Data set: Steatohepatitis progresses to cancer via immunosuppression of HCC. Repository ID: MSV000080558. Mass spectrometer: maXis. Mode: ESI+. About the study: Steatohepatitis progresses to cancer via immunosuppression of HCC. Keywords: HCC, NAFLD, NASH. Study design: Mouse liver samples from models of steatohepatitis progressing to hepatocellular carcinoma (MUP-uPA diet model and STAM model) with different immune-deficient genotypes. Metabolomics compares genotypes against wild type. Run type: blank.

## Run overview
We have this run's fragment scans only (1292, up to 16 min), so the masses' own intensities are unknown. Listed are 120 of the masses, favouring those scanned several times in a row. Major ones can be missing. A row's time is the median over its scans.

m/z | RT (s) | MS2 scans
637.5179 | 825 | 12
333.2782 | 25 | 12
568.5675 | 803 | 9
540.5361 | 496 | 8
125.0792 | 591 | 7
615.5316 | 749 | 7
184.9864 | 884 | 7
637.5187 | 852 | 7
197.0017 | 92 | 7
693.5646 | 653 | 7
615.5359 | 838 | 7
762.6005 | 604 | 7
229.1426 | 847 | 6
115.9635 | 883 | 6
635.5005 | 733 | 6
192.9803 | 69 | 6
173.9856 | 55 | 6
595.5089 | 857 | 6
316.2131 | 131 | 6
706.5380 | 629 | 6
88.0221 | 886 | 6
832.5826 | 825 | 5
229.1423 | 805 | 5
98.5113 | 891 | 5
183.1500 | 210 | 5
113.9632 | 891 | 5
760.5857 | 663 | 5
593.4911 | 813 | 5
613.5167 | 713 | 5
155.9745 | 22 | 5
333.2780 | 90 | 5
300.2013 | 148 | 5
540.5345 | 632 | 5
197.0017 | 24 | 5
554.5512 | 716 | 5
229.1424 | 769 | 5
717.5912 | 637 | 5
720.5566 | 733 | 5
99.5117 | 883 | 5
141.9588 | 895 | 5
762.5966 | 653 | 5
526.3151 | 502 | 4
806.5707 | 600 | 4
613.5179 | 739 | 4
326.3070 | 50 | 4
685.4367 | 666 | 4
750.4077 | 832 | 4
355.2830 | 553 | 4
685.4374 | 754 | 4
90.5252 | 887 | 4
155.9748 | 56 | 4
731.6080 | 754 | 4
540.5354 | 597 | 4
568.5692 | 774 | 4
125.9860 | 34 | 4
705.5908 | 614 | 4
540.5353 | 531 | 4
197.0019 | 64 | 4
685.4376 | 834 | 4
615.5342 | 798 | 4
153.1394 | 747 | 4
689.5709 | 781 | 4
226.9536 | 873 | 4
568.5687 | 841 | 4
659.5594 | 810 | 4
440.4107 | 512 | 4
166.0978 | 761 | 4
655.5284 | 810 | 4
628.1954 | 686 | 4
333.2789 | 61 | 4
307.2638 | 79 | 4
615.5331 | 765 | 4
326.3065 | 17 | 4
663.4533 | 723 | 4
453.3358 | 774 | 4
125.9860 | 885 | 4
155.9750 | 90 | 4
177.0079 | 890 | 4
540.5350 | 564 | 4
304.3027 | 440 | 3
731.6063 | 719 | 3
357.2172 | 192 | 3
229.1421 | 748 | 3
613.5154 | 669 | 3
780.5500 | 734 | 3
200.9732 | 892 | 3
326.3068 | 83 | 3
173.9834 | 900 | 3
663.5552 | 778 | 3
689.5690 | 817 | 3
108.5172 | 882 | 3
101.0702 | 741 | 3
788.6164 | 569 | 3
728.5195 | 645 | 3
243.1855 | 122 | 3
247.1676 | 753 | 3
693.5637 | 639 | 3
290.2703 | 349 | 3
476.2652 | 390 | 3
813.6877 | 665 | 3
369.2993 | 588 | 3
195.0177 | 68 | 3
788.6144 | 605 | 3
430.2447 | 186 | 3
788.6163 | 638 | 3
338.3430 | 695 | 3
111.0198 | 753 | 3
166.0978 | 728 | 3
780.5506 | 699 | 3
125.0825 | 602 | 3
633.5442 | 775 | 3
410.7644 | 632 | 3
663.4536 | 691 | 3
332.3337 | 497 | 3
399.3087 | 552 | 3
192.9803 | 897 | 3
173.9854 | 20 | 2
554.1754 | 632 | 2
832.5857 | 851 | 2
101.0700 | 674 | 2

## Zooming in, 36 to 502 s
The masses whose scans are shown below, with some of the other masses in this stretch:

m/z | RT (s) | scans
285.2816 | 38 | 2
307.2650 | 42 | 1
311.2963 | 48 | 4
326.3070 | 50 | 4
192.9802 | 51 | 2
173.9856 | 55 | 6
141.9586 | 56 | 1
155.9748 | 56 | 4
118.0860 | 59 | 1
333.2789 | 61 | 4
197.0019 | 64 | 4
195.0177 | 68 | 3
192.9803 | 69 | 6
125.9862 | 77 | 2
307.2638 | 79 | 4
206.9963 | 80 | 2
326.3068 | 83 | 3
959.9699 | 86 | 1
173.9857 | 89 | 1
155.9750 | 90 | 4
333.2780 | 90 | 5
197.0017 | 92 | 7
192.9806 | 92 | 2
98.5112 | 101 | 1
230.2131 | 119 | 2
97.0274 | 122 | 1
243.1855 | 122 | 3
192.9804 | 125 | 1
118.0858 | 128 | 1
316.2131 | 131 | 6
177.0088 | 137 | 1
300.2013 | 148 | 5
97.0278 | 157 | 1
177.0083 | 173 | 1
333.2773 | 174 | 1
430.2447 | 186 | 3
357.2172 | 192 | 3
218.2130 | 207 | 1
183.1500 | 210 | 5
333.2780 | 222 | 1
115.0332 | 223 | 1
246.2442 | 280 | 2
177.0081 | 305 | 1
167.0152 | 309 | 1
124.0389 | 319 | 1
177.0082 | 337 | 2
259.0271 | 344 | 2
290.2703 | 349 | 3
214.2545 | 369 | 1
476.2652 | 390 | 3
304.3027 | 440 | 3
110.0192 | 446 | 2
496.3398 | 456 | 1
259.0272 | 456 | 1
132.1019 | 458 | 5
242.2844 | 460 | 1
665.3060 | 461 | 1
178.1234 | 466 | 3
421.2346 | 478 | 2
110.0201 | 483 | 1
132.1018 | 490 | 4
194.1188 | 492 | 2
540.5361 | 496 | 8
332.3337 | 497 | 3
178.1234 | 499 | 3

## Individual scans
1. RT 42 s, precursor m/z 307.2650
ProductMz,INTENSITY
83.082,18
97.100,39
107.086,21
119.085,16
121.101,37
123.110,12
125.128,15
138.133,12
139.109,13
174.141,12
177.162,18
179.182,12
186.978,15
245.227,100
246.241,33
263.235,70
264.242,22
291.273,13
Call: Tentative composition C20H35O2+.
Fragment ions:
  97.100 C7H13+
  107.086 C8H11+
  119.085 C9H11+ (loss of C11H24O2)
  121.101 C9H13+ (loss of C11H22O2)
  177.162 C13H21+ (loss of C7H14O2)
  245.227 C18H29+ (loss of C2H6O2)
  263.235 C18H31O+ (loss of C2H4O)

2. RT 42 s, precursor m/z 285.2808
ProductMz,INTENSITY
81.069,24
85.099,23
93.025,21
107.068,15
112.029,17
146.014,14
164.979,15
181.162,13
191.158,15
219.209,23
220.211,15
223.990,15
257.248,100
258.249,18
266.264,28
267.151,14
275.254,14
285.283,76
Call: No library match. Formula candidates: C18H37O2+ 0.12. Precursor loses C2H4 to 257.248.

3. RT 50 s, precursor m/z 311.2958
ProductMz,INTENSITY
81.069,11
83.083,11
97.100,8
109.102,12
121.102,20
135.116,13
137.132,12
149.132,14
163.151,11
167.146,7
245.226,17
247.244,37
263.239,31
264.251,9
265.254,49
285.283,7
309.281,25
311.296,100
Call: Ion formula C20H39O2+; adduct and structure open. Likely class: Fatty Acyls. May be an in-source fragment.
Fragment ions:
  81.069 C6H9+
  97.100 C7H13+
  109.102 C8H13+
  121.102 C9H13+
  135.116 C10H15+
  137.132 C10H17+ (loss of C10H22O2)
  149.132 C11H17+
  245.226 C18H29+
  247.244 C18H31+
  263.239 C18H31O+
  265.254 C18H33O+ (loss of C2H6O)
  311.296 precursor

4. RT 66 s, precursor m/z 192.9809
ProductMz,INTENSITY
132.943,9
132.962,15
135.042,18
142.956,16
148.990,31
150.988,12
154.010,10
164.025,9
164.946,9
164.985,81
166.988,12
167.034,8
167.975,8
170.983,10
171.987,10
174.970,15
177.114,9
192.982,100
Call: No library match. Formula candidates: C6H7ClO3P+ 0.19. Precursor loses H2O to 174.970, CO to 164.985, CO2 to 148.990.

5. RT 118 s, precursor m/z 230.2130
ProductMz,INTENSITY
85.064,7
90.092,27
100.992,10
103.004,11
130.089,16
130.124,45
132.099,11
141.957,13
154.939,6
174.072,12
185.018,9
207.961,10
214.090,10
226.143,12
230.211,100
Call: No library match. No confident formula. By mass alone: 130.124 C7H16NO+, 90.092 C4H12NO+.

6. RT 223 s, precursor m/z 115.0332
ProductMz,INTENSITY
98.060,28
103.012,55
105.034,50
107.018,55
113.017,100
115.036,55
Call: Tentative composition C4H7N2S+.

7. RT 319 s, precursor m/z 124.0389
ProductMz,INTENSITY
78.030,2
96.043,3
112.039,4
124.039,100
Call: C6H6NO2+; most likely C6H5NO2 as [M+H]+. No structure assigned.
Chance of each structure for C6H5NO2 [M+H]+:
  0.43 Picolinic acid, O=C(O)c1ccccn1
  0.07 pyridin-4-yl formate, O=COc1ccncc1
  0.07 3-hydroxypyridine-2-carbaldehyde, O=Cc1ncccc1O
  0.43 something else
Fragment ions:
  96.043 C5H6NO+ (loss of CO)
  124.039 precursor

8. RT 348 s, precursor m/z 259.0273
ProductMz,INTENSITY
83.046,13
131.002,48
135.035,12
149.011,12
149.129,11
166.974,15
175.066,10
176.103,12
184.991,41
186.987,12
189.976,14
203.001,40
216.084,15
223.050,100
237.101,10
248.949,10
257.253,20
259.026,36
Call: Probably not a sample metabolite as such: iron adduct ion, FeC9H15O5+. A better scan would help confirm this.

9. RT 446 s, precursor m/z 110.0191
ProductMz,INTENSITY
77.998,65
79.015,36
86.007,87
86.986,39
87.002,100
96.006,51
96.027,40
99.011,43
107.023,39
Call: Likely inorganic or metal-containing ion. A better scan would help confirm this.

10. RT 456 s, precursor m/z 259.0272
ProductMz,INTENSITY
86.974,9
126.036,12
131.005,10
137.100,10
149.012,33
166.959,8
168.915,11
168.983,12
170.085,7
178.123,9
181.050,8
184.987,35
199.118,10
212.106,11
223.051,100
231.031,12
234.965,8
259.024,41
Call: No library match. No confident formula. Precursor loses CO to 231.031, HCl to 223.051.

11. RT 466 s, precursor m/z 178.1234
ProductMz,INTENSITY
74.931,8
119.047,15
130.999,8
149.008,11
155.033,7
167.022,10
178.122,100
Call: Tentative composition C11H16NO+. A better scan would help confirm this.

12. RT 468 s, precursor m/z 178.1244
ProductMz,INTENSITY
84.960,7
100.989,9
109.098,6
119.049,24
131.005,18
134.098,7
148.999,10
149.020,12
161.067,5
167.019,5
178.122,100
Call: Tentative composition C11H16NO+. A better scan would help confirm this.

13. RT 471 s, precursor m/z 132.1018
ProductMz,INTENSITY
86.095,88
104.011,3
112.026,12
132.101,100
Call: C6H14NO2+; most likely C6H13NO2 as [M+H]+. No structure assigned. Likely class: Carboxylic acids and derivatives.
Fragment ions:
  86.095 C5H12N+ (loss of CH2O2)
  132.101 precursor

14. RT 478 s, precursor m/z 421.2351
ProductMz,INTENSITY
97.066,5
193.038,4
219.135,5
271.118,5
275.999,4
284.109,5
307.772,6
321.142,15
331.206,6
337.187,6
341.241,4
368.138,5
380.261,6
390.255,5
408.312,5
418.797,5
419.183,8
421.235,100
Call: Ion formula C18H39NaO7P+; adduct and structure open. A better scan would help confirm this.

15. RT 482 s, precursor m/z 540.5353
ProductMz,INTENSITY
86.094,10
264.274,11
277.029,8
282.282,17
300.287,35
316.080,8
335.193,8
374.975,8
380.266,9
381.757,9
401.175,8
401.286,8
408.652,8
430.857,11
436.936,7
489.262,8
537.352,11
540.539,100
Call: Tentative composition C34H70NO3+.

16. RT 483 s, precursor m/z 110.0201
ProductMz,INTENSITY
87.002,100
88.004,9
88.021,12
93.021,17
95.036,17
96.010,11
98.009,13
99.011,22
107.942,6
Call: Likely inorganic or metal-containing ion. A better scan would help confirm this.

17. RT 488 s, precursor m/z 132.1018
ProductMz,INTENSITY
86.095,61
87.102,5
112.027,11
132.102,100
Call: C6H14NO2+; most likely C6H13NO2 as [M+H]+. No structure assigned.
Chance of each structure for C6H13NO2 [M+H]+:
  0.45 Leucine, CC(C)CC(N)C(=O)O
  0.09 Isoleucine, CCC(C)C(N)C(=O)O
  0.46 something else
Fragment ions:
  86.095 C5H12N+ (loss of CH2O2)
  132.102 precursor

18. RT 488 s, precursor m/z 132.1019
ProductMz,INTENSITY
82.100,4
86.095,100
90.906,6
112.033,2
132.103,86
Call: C6H14NO2+; most likely C6H13NO2 as [M+H]+. No structure assigned. Likely class: Carboxylic acids and derivatives.
Chance of each structure for C6H13NO2 [M+H]+:
  0.07 2-(propylamino)propanoic acid, CCCNC(C)C(=O)O
  0.07 Leucine, CC(C)CC(N)C(=O)O
  0.86 something else
Fragment ions:
  86.095 C5H12N+ (loss of CH2O2)
  132.103 precursor

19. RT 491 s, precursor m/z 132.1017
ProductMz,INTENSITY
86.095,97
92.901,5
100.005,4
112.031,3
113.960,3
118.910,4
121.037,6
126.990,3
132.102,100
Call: C6H14NO2+; most likely C6H13NO2 as [M+H]+. No structure assigned. Likely class: Carboxylic acids and derivatives. A better scan would help confirm this.
Chance of each structure for C6H13NO2 [M+H]+:
  0.25 Isoleucine, CCC(C)C(N)C(=O)O
  0.05 Leucine, CC(C)CC(N)C(=O)O
  0.70 something else
Fragment ions:
  86.095 C5H12N+ (loss of CH2O2)
  132.102 precursor

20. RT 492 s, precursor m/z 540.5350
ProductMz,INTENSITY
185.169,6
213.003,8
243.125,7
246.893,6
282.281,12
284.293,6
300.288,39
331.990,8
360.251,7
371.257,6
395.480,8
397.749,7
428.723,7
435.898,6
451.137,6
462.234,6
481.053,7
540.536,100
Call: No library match. Formula candidates: C34H70NO3+ 0.12.

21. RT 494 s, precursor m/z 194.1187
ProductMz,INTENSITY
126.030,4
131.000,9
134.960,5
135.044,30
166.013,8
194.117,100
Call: Tentative composition C11H16NO2+.
Fragment ions:
  135.044 C8H7O2+ (loss of C3H9N)
  194.117 precursor

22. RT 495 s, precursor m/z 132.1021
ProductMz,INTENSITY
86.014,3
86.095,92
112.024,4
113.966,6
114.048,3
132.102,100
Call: [M+H]+ of C6H13NO2; a weak lead is Leucine, CC(C)CC(N)C(=O)O or something close to it. Likely class: Carboxylic acids and derivatives.
Fragment ions:
  86.095 C5H12N+ (loss of CH2O2)
  132.102 precursor

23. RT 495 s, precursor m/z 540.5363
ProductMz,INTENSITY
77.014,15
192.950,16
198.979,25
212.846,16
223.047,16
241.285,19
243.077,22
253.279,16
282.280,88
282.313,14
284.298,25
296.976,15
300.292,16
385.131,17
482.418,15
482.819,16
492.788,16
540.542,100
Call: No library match. Formula candidates: C34H70NO3+ 0.24.

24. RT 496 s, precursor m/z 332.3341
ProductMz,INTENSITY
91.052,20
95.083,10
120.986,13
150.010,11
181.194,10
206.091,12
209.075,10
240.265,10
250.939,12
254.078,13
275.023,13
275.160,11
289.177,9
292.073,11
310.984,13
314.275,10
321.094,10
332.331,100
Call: Tentative composition C23H42N+. A better scan would help confirm this. Much of the strong signal is not assigned to this ion.

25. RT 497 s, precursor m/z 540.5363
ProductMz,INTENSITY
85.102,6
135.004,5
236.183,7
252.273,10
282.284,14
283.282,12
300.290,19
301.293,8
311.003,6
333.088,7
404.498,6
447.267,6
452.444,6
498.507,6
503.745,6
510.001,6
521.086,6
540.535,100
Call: Tentative composition C34H70NO3+.

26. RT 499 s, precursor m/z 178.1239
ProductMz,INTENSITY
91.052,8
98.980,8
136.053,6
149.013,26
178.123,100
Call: Ion formula C11H16NO+; adduct and structure open. A better scan would help confirm this.

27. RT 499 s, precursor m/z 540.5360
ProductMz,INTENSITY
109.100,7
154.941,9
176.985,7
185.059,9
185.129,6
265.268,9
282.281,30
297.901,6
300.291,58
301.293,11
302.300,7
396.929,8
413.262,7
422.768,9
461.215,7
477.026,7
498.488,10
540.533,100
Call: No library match. Formula candidates: C34H70NO3+ 0.34. Precursor loses C3H6 to 498.488.

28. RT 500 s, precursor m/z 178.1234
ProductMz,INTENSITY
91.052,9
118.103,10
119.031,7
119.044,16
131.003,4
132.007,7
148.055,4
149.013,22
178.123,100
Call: Ion formula C11H16NO+; adduct and structure open. A better scan would help confirm this.

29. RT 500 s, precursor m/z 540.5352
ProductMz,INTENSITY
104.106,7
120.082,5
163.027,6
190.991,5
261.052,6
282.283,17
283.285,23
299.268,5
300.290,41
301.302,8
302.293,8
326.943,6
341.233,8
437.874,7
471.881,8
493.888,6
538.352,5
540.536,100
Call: Tentative composition C34H70NO3+.

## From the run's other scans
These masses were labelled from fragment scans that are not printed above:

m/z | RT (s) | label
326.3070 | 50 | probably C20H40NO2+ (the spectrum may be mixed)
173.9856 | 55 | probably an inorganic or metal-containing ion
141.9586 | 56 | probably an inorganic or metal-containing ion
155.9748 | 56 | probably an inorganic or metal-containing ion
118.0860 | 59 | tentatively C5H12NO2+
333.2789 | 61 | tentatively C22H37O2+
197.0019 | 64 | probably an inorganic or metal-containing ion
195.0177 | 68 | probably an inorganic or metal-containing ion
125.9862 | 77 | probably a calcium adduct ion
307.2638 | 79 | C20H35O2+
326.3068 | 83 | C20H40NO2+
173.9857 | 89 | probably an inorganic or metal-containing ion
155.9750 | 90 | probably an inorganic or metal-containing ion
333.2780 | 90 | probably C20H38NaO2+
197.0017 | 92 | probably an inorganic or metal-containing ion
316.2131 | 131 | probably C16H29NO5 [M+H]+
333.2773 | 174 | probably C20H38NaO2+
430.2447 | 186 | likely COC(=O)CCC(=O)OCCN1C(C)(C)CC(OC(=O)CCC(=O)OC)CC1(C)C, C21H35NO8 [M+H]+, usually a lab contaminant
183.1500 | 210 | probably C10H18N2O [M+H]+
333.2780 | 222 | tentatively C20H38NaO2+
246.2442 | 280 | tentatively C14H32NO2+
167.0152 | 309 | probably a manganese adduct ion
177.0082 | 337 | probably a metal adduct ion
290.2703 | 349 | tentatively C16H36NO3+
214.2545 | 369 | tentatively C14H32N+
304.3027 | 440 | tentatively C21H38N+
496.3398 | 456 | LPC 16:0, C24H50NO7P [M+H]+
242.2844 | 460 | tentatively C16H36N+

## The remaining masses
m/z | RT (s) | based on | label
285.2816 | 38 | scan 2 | unlabelled
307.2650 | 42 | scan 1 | tentatively C20H35O2+
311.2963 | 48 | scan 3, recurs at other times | C20H39O2+ (perhaps background, or a peak's tail)
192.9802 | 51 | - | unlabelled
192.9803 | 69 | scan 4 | unlabelled
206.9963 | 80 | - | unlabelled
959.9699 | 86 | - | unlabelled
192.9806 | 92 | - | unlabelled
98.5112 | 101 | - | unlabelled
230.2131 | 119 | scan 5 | unlabelled
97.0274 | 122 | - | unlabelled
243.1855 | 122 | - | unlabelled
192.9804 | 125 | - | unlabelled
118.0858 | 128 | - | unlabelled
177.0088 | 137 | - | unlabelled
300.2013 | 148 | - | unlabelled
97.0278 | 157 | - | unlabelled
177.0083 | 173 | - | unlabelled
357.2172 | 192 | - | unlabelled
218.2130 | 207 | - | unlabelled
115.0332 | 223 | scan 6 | tentatively C4H7N2S+
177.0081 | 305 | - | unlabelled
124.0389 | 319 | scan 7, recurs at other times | probably C6H5NO2 [M+H]+ (perhaps background, or a peak's tail)
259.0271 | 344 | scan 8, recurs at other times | probably an iron adduct ion (perhaps background, or a peak's tail)
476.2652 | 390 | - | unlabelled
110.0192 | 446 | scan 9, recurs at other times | probably an inorganic or metal-containing ion (perhaps background, or a peak's tail)
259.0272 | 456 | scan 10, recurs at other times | unlabelled (perhaps background, or a peak's tail)
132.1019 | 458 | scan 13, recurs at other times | probably C6H13NO2 [M+H]+ (perhaps background, or a peak's tail)
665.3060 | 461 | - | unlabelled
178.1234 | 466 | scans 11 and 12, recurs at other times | tentatively C11H16NO+ (perhaps background, or a peak's tail)
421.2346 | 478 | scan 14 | probably C18H39NaO7P+
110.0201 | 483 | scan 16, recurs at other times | probably an inorganic or metal-containing ion (perhaps background, or a peak's tail)
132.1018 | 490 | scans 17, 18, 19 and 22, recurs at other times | tentatively Leucine or an isomer, C6H13NO2 [M+H]+ (perhaps background, or a peak's tail)
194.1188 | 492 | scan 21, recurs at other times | tentatively C11H16NO2+ (perhaps background, or a peak's tail)
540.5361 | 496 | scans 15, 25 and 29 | tentatively C34H70NO3+
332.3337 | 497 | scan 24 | tentatively C23H42N+ (the spectrum may be mixed)
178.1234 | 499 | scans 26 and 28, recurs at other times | probably C11H16NO+ (perhaps background, or a peak's tail)